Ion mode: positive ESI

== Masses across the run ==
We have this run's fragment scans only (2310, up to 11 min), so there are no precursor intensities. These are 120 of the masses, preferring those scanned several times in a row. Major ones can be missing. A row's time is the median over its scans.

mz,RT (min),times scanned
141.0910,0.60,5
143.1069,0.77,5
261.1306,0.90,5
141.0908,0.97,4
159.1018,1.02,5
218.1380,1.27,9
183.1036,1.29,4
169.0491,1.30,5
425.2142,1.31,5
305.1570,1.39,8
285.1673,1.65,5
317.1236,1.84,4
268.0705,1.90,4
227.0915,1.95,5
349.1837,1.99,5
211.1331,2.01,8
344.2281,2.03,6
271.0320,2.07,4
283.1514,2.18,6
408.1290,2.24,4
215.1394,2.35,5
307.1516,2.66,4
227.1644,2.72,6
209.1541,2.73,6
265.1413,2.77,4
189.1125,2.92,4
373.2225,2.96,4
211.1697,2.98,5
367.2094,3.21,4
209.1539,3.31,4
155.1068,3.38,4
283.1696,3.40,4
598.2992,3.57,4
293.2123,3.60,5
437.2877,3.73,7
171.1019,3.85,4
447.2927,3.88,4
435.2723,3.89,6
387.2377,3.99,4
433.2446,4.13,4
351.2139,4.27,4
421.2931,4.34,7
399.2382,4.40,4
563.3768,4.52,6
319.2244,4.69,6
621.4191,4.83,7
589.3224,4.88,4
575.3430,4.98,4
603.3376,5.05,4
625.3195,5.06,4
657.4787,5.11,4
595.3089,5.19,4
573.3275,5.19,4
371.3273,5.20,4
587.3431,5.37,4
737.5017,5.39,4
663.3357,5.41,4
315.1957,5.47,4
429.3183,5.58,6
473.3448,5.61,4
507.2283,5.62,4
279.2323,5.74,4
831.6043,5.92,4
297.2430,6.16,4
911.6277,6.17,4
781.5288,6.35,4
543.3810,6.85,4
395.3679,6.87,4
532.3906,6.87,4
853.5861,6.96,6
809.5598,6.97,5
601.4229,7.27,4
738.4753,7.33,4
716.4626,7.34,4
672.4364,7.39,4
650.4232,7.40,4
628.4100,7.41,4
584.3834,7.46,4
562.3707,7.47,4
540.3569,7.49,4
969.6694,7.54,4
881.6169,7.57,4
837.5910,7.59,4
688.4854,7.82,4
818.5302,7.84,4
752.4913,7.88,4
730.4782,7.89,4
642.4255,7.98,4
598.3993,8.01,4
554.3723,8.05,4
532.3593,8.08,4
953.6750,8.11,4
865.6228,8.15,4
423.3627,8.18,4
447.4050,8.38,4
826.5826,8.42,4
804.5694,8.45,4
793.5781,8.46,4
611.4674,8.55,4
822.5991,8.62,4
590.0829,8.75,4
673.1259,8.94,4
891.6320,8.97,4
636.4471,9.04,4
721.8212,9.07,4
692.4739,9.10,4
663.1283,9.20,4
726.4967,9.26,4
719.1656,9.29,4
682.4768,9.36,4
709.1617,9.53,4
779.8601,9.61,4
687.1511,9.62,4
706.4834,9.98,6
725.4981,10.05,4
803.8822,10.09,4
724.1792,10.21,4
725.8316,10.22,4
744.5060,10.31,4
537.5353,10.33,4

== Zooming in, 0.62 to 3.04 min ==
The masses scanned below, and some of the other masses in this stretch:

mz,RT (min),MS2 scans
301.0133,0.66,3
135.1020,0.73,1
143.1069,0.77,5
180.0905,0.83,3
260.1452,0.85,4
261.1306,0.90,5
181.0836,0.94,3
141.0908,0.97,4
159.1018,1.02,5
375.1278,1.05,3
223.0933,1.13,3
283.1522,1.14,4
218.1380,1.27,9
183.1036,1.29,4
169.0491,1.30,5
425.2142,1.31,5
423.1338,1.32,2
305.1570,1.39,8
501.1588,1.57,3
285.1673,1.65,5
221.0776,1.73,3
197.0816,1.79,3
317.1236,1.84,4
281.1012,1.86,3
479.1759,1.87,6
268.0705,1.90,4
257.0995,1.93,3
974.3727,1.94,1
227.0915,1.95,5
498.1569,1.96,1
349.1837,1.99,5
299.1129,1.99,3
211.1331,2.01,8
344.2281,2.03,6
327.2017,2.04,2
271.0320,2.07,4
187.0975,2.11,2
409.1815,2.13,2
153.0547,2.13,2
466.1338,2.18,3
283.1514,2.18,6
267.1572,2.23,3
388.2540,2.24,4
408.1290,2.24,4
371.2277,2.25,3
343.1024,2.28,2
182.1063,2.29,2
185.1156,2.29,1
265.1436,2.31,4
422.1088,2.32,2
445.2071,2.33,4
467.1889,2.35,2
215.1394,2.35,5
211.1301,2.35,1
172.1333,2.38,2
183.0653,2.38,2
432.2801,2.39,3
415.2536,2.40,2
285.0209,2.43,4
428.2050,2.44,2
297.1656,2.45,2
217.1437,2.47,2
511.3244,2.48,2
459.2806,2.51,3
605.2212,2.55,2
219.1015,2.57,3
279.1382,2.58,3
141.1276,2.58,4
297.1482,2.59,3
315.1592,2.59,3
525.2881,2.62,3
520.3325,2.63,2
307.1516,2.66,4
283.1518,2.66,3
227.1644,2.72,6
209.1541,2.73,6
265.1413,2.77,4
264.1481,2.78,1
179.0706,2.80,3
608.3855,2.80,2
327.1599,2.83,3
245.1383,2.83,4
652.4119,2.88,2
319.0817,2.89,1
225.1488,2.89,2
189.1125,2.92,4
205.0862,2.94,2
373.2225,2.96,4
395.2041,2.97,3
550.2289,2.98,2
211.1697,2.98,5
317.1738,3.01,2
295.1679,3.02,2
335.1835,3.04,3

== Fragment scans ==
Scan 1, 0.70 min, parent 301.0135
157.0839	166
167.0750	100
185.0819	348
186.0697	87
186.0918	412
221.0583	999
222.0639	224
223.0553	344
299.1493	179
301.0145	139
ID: Losses from the precursor: SO3 to 221.0583.

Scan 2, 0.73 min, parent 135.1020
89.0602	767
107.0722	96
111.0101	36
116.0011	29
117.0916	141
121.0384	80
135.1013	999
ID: Likely 2-(2-Ethoxyethoxy)ethanol, CCOCCOCCO (C6H14O3, [M+H]+). (p = 0.79).
Ranked candidates for C6H14O3 [M+H]+:
2-(2-Ethoxyethoxy)ethanol, CCOCCOCCO 79%
not listed 21%
Annotated peaks:
89.0602: C4H9O2+ (C2H6O lost)
117.0916: C6H13O2+ (H2O lost)
135.1013: C6H15O3+ (precursor)

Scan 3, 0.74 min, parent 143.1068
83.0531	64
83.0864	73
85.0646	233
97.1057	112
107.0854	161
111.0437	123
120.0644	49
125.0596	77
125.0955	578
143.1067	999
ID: C8H15O2+; most likely C8H14O2 as [M+H]+. No structure assigned. This scan alone may not settle the call. (p = 0.85).
Ranked candidates for C8H14O2 [M+H]+:
CCCC1CCCC(=O)O1 32%
gamma-Octanolactone, CCCCC1CCC(=O)O1 22%
3,4-diethyloxolan-2-one, CCC1COC(=O)C1CC 4%
not listed 42%
Annotated peaks:
83.0864: C6H11+ (C2H4O2 lost)
85.0646: C5H9O+ (C3H6O lost)
107.0854: C8H11+ (2 H2O lost)
125.0955: C8H13O+ (H2O lost)
143.1067: C8H15O2+ (precursor)

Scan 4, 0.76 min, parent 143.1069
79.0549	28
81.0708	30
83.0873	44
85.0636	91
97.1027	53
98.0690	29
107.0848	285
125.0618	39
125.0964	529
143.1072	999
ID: C8H15O2+; most likely C8H14O2 as [M+H]+. No structure assigned. This scan alone may not settle the call. (p = 0.89).
Ranked candidates for C8H14O2 [M+H]+:
gamma-Octanolactone, CCCCC1CCC(=O)O1 9%
3,6-Octanedione, CCC(=O)CCC(=O)CC 4%
6-methylheptane-2,5-dione, CC(=O)CCC(=O)C(C)C 3%
3-methylheptane-2,6-dione, CC(=O)CCC(C)C(C)=O 3%
2,5-Octanedione, CCCC(=O)CCC(C)=O 3%
not listed 78%
Annotated peaks:
79.0549: C6H7+
81.0708: C6H9+ (C2H6O2 lost)
107.0848: C8H11+ (2 H2O lost)
125.0964: C8H13O+ (H2O lost)
143.1072: C8H15O2+ (precursor)

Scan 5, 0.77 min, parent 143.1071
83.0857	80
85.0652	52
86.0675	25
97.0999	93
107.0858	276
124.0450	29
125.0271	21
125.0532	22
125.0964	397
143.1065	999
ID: C8H15O2+; most likely C8H14O2 as [M+H]+. No structure assigned. This scan alone may not settle the call. (p = 0.89).
Ranked candidates for C8H14O2 [M+H]+:
gamma-Octanolactone, CCCCC1CCC(=O)O1 8%
3,6-Octanedione, CCC(=O)CCC(=O)CC 3%
6-methylheptane-2,5-dione, CC(=O)CCC(=O)C(C)C 3%
3-methylheptane-2,6-dione, CC(=O)CCC(C)C(C)=O 3%
2,5-Octanedione, CCCC(=O)CCC(C)=O 3%
not listed 80%
Annotated peaks:
83.0857: C6H11+ (C2H4O2 lost)
85.0652: C5H9O+ (C3H6O lost)
107.0858: C8H11+ (2 H2O lost)
125.0964: C8H13O+ (H2O lost)
143.1065: C8H15O2+ (precursor)

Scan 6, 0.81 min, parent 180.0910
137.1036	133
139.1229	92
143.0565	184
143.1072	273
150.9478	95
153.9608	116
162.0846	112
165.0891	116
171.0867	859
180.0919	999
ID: Unassigned.

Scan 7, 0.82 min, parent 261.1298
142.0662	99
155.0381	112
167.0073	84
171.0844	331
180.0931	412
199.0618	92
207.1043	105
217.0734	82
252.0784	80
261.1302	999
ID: Ion formula probably C10H22NaO6+. This ion alone may not settle the call.

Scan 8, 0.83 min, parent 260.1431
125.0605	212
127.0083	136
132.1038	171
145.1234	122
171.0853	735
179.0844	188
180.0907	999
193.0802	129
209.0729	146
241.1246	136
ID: By mass alone: 125.0605 C7H9O2+.

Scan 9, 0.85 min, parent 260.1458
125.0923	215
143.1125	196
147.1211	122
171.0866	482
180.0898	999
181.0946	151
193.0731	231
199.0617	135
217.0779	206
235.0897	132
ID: Not annotated.

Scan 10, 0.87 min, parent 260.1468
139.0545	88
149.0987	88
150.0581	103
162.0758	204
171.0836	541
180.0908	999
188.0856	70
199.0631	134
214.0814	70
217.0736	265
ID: No confident match or formula.

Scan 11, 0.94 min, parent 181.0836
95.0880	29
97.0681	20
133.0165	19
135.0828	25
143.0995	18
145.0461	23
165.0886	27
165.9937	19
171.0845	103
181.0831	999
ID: Ion formula probably C8H14NaO3+. This scan alone may not settle the call.

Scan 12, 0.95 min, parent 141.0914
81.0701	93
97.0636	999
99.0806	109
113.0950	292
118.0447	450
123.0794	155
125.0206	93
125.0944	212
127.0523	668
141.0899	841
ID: The ion is C8H13O2+. This scan alone may not settle the call.

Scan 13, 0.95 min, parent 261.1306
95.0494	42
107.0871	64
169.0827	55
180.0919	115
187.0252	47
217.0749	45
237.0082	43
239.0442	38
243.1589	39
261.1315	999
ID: The ion is C10H22NaO6+. This ion alone may not settle the call.

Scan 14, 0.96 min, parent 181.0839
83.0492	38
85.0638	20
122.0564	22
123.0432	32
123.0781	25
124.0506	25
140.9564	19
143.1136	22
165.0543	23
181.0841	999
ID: Ion formula probably C8H14NaO3+. This scan alone may not settle the call.

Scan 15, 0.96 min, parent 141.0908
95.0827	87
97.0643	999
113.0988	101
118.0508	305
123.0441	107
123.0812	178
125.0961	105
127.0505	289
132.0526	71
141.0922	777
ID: The ion is C8H13O2+. This scan alone may not settle the call. (p = 0.97).
Annotated peaks:
97.0643: C6H9O+ (C2H4O lost)
123.0812: C8H11O+ (H2O lost)
141.0922: C8H13O2+ (precursor)

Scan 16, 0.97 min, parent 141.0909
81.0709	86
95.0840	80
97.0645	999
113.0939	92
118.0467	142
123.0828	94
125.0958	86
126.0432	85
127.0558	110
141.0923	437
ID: The ion is C8H13O2+. This scan alone may not settle the call. (p = 0.97).
Annotated peaks:
81.0709: C6H9+ (C2H4O2 lost)
97.0645: C6H9O+ (C2H4O lost)
141.0923: C8H13O2+ (precursor)

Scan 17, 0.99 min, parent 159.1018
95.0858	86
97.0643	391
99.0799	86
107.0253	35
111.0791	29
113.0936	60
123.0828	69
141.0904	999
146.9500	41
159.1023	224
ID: C8H15O3+; most likely C8H14O3 as [M+H]+. No structure assigned. This scan alone may not settle the call. (p = 0.81).
Annotated peaks:
95.0858: C7H11+ (CH2O2 + H2O lost)
97.0643: C6H9O+ (C2H6O2 lost)
99.0799: C6H11O+ (C2H4O2 lost)
141.0904: C8H13O2+ (H2O lost)
159.1023: C8H15O3+ (precursor)

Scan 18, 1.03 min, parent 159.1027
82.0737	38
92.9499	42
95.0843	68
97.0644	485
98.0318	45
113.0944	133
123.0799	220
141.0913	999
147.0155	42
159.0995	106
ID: Losses from the precursor: H2O to 141.0913. By mass alone: 141.0913 C8H13O2+.

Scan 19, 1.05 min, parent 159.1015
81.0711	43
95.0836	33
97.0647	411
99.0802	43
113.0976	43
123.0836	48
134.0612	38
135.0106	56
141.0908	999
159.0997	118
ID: C8H15O3+; most likely C8H14O3 as [M+H]+. No structure assigned. This scan alone may not settle the call. (p = 0.92).
Annotated peaks:
97.0647: C6H9O+ (C2H6O2 lost)
99.0802: C6H11O+ (C2H4O2 lost)
141.0908: C8H13O2+ (H2O lost)

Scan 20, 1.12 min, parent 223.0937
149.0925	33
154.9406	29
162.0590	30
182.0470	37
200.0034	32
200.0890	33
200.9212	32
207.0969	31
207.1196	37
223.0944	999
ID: Ion formula probably C10H16NaO4+. This scan alone may not settle the call.

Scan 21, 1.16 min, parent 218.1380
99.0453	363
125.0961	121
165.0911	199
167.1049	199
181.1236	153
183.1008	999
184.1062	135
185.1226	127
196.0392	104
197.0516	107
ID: The ion is C10H20NO4+. This scan alone may not settle the call.

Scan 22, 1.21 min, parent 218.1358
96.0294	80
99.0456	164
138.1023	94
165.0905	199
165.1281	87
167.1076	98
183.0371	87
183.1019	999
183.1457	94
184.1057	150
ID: By mass alone: 138.1023 C7H12N3+.

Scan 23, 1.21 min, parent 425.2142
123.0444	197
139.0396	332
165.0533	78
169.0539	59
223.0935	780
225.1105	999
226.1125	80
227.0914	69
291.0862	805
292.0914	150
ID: Ion formula probably C20H34NaO8+. This scan alone may not settle the call. (p = 0.85).
Annotated peaks:
123.0444: C7H7O2+
139.0396: C7H7O3+
165.0533: C7H10NaO3+
223.0935: C10H16NaO4+
225.1105: C10H18NaO4+
227.0914: C11H15O5+ (C9H19NaO3 lost)

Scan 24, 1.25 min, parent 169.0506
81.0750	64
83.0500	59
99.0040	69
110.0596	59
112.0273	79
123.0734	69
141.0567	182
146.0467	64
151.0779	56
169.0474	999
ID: Losses from the precursor: CO to 141.0567, C3H2O3 to 83.0500. By mass alone: 83.0500 C5H7O+.

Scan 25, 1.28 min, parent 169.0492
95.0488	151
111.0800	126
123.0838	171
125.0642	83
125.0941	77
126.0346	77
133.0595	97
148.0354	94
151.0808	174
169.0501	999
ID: Ion formula probably C8H9O4+.

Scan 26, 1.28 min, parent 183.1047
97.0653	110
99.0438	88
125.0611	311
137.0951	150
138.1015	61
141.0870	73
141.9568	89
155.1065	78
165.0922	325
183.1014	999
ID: Unassigned.

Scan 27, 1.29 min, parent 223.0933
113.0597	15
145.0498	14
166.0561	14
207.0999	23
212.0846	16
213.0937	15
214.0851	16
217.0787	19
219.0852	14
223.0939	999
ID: Ion formula probably C10H16NaO4+. This scan alone may not settle the call.

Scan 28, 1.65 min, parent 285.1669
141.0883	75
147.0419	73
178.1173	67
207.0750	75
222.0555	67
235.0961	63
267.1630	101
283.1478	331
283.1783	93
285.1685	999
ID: No annotation.

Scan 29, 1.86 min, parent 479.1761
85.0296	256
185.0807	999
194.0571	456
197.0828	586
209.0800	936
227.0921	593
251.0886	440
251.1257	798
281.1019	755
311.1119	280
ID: Likely Kelampayoside A, COc1cc(OC2OC(COC3OCC(O)(CO)C3O)C(O)C(O)C2O)cc(OC)c1OC or a close isomer (C20H30O13, [M+H]+).

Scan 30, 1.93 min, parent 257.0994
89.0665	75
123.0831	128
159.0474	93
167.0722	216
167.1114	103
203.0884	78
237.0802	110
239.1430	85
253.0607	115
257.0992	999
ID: No annotation.

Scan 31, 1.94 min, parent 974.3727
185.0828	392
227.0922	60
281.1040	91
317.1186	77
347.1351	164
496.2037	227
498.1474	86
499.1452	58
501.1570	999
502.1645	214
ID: Elutes with scan 29, and together they fit one molecule, C20H30O13, as [M+H]+ there and [2M+NH4]+ here. Tentatively Kelampayoside A, COc1cc(OC2OC(COC3OCC(O)(CO)C3O)C(O)C(O)C2O)cc(OC)c1OC or a related isomer (C20H30O13, [2M+NH4]+). This ion alone may not settle the call. (p = 0.52).
Annotated peaks:
185.0828: C12H11NO+•
227.0922: C11H15O5+
317.1186: C21H17O3+
347.1351: C15H23O9+
496.2037: C20H34NO13+
499.1452: C22H27O13+
501.1570: C29H25O8+

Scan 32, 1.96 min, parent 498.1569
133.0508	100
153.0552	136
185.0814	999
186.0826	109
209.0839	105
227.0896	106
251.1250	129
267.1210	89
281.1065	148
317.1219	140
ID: By mass alone: 153.0552 C8H9O3+.

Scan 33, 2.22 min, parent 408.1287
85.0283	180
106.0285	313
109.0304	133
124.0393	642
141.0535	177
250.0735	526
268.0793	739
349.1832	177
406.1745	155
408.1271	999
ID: Ion formula probably C19H22NO9+.

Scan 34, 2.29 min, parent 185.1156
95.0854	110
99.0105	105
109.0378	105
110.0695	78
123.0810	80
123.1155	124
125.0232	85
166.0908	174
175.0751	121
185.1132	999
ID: By mass alone: 95.0854 C7H11+.

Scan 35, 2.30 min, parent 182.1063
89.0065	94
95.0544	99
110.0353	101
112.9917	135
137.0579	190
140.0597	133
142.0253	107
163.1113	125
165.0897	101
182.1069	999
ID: Losses from the precursor: C3H6 to 140.0597.

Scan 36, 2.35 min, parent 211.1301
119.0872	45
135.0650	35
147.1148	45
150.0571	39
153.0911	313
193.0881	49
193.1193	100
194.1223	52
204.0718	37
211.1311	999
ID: Ion formula probably C10H20NaO3+.

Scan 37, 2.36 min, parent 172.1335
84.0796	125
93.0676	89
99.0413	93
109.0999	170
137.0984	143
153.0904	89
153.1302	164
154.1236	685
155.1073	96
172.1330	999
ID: The ion is C9H18NO2+. Possibly formed in the source.

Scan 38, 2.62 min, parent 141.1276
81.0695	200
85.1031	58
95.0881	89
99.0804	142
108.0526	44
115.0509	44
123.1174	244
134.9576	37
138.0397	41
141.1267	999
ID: C9H17O+; most likely C9H16O as [M+H]+. No structure assigned. This scan alone may not settle the call. (p = 0.86).
Ranked candidates for C9H16O [M+H]+:
3-ethenyl-1,2-dimethylcyclopentan-1-ol, C=CC1CCC(C)(O)C1C 4%
2-ethenyl-5-methylcyclohexan-1-ol, C=CC1CCC(C)CC1O 4%
4-methylbicyclo[2.2.2]octan-2-ol, CC12CCC(CC1)C(O)C2 4%
not listed 88%
Annotated peaks:
81.0695: C6H9+ (C3H8O lost)
99.0804: C6H11O+ (C3H6 lost)
123.1174: C9H15+ (H2O lost)
141.1267: C9H17O+ (precursor)

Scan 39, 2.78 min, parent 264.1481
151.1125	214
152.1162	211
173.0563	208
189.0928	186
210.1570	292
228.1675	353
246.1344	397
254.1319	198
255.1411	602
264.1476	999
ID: Not annotated.

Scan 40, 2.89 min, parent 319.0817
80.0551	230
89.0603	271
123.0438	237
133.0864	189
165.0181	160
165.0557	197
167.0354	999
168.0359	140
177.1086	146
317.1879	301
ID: By mass alone: 133.0864 C6H13O3+, 89.0603 C4H9O2+.

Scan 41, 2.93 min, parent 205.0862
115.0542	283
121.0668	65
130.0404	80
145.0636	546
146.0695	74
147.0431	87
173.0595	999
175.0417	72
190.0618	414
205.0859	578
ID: C12H13O3+; most likely C12H12O3 as [M+H]+. No structure assigned. This scan alone may not settle the call. (p = 0.73).
Annotated peaks:
115.0542: C9H7+ (C3H6O3 lost)
173.0595: C11H9O2+ (CH4O lost)
190.0618: C11H10O3+•
205.0859: C12H13O3+ (precursor)

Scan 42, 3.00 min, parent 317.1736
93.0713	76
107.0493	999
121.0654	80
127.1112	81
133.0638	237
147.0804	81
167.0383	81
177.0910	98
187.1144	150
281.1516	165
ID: C19H25O4+; most likely C19H24O4 as [M+H]+. No structure assigned. This scan alone may not settle the call. (p = 0.74).
Annotated peaks:
107.0493: C7H7O+
121.0654: C8H9O+ (C11H16O3 lost)
127.1112: C8H15O+ (C11H10O3 lost)
147.0804: C10H11O+ (C9H14O3 lost)
177.0910: C11H13O2+ (C8H12O2 lost)

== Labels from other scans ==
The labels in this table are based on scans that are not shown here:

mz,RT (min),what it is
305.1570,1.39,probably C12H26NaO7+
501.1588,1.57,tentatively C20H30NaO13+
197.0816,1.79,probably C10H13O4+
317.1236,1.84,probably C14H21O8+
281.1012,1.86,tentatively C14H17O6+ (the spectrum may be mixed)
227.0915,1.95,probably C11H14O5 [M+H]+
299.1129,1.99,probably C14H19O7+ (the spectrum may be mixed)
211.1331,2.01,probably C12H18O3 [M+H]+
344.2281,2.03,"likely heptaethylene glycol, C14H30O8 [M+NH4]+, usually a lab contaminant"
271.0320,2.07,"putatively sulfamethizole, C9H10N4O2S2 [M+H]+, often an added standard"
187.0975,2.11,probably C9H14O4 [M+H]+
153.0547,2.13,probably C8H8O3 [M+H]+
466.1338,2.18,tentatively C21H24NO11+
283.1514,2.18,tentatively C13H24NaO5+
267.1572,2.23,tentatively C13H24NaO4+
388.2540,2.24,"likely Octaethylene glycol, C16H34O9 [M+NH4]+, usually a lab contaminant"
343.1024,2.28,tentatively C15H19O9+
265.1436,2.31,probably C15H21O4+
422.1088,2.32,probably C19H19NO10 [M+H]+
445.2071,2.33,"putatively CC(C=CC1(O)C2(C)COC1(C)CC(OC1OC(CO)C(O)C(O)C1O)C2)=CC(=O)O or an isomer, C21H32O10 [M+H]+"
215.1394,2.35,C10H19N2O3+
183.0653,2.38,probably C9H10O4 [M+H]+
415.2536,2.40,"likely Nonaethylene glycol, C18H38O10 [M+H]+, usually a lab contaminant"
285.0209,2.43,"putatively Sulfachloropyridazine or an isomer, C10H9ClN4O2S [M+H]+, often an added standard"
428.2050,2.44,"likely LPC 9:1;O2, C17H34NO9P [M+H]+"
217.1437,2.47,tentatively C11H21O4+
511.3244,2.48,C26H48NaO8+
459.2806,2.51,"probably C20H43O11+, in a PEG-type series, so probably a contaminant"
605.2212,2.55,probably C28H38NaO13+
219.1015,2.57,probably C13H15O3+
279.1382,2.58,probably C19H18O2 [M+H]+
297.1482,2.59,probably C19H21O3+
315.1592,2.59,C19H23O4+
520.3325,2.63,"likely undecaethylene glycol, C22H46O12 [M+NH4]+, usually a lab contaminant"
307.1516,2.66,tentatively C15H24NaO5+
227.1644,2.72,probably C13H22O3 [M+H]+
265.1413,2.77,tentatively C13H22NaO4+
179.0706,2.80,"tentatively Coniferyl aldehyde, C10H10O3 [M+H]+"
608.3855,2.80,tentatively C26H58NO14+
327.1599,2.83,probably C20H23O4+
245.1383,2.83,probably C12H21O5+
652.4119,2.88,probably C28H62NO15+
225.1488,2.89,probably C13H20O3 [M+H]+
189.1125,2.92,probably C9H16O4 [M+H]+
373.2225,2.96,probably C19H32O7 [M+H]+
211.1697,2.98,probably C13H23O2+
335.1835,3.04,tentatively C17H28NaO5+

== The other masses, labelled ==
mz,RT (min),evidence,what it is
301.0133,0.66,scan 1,not assigned
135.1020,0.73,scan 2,"likely 2-(2-Ethoxyethoxy)ethanol, C6H14O3 [M+H]+, usually a lab contaminant"
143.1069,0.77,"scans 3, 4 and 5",probably C8H14O2 [M+H]+
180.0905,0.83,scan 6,not assigned
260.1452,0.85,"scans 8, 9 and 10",not assigned
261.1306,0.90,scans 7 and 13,tentatively C10H22NaO6+
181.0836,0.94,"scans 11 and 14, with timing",probably [M+Na]+ of the molecule that gives 159.1018 (C8H14O3)
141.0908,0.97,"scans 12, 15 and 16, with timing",probably [M+H-H2O]+ of the molecule that gives 159.1018 (C8H14O3)
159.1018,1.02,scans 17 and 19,probably C8H14O3 [M+H]+
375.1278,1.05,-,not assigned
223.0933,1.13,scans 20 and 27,tentatively C10H16NaO4+
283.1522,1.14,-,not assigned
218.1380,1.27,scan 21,probably C10H20NO4+
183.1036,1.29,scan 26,not assigned
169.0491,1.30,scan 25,tentatively C8H9O4+
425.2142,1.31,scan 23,tentatively C20H34NaO8+
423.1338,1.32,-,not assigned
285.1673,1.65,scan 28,not assigned
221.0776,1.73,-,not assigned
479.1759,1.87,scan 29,"likely Kelampayoside A or an isomer, C20H30O13 [M+H]+"
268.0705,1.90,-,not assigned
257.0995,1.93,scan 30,not assigned
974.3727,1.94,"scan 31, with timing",probably [2M+NH4]+ of the molecule that gives 479.1759 (likely Kelampayoside A or an isomer)
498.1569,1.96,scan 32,not assigned
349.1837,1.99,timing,"probably [M+Na]+ of the molecule that gives 344.2281 (likely heptaethylene glycol), usually a lab contaminant"
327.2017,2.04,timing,"probably [M+H]+ of the molecule that gives 344.2281 (likely heptaethylene glycol), usually a lab contaminant"
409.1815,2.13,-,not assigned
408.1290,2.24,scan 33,tentatively C19H22NO9+
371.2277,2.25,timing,"probably [M+H]+ of the molecule that gives 388.2540 (likely Octaethylene glycol), usually a lab contaminant"
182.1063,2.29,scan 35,not assigned
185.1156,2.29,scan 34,not assigned
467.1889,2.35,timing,probably [M+Na]+ of the molecule that gives 445.2071 (C21H32O10)
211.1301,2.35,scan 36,tentatively C10H20NaO3+
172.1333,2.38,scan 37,probably C9H18NO2+
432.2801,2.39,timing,"probably [M+NH4]+ of the molecule that gives 415.2536 (likely Nonaethylene glycol), usually a lab contaminant"
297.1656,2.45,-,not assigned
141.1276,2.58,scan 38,probably C9H16O [M+H]+
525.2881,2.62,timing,"probably [M+Na]+ of the molecule that gives 520.3325 (likely undecaethylene glycol), usually a lab contaminant"
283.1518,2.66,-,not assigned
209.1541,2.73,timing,probably [M+H-H2O]+ of the molecule that gives 227.1644 (C13H22O3)
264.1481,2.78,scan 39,not assigned
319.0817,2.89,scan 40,not assigned
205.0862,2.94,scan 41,probably C12H12O3 [M+H]+
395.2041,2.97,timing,probably [M+Na]+ of the molecule that gives 373.2225 (C19H32O7)
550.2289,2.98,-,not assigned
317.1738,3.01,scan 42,probably C19H24O4 [M+H]+
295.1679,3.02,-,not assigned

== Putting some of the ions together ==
- At 1.02 min, 3 masses probably come from one molecule, C8H14O3: 159.1018 [M+H]+, 181.0836 [M+Na]+ and 141.0908 [M+H-H2O]+.
- At 1.87 min, 2 masses probably come from one molecule, likely Kelampayoside A or an isomer (C20H30O13): 479.1759 [M+H]+ and 974.3727 [2M+NH4]+.
- At 2.03 min, 3 masses probably come from one molecule, likely heptaethylene glycol (C14H30O8), usually a lab contaminant: 344.2281 [M+NH4]+, 327.2017 [M+H]+ and 349.1837 [M+Na]+.
- At 2.24 min, 2 masses probably come from one molecule, likely Octaethylene glycol (C16H34O9), usually a lab contaminant: 388.2540 [M+NH4]+ and 371.2277 [M+H]+.
- At 2.33 min, 2 masses probably come from one molecule, putatively CC(C=CC1(O)C2(C)COC1(C)CC(OC1OC(CO)C(O)C(O)C1O)C2)=CC(=O)O or an isomer (C21H32O10): 445.2071 [M+H]+ and 467.1889 [M+Na]+.
- At 2.40 min, 2 masses probably come from one molecule, likely Nonaethylene glycol (C18H38O10), usually a lab contaminant: 415.2536 [M+H]+ and 432.2801 [M+NH4]+.
- At 2.63 min, 2 masses probably come from one molecule, likely undecaethylene glycol (C22H46O12), usually a lab contaminant: 520.3325 [M+NH4]+ and 525.2881 [M+Na]+.
- At 2.72 min, 2 masses probably come from one molecule, C13H22O3: 227.1644 [M+H]+ and 209.1541 [M+H-H2O]+.
- At 2.96 min, 2 masses probably come from one molecule, C19H32O7: 373.2225 [M+H]+ and 395.2041 [M+Na]+.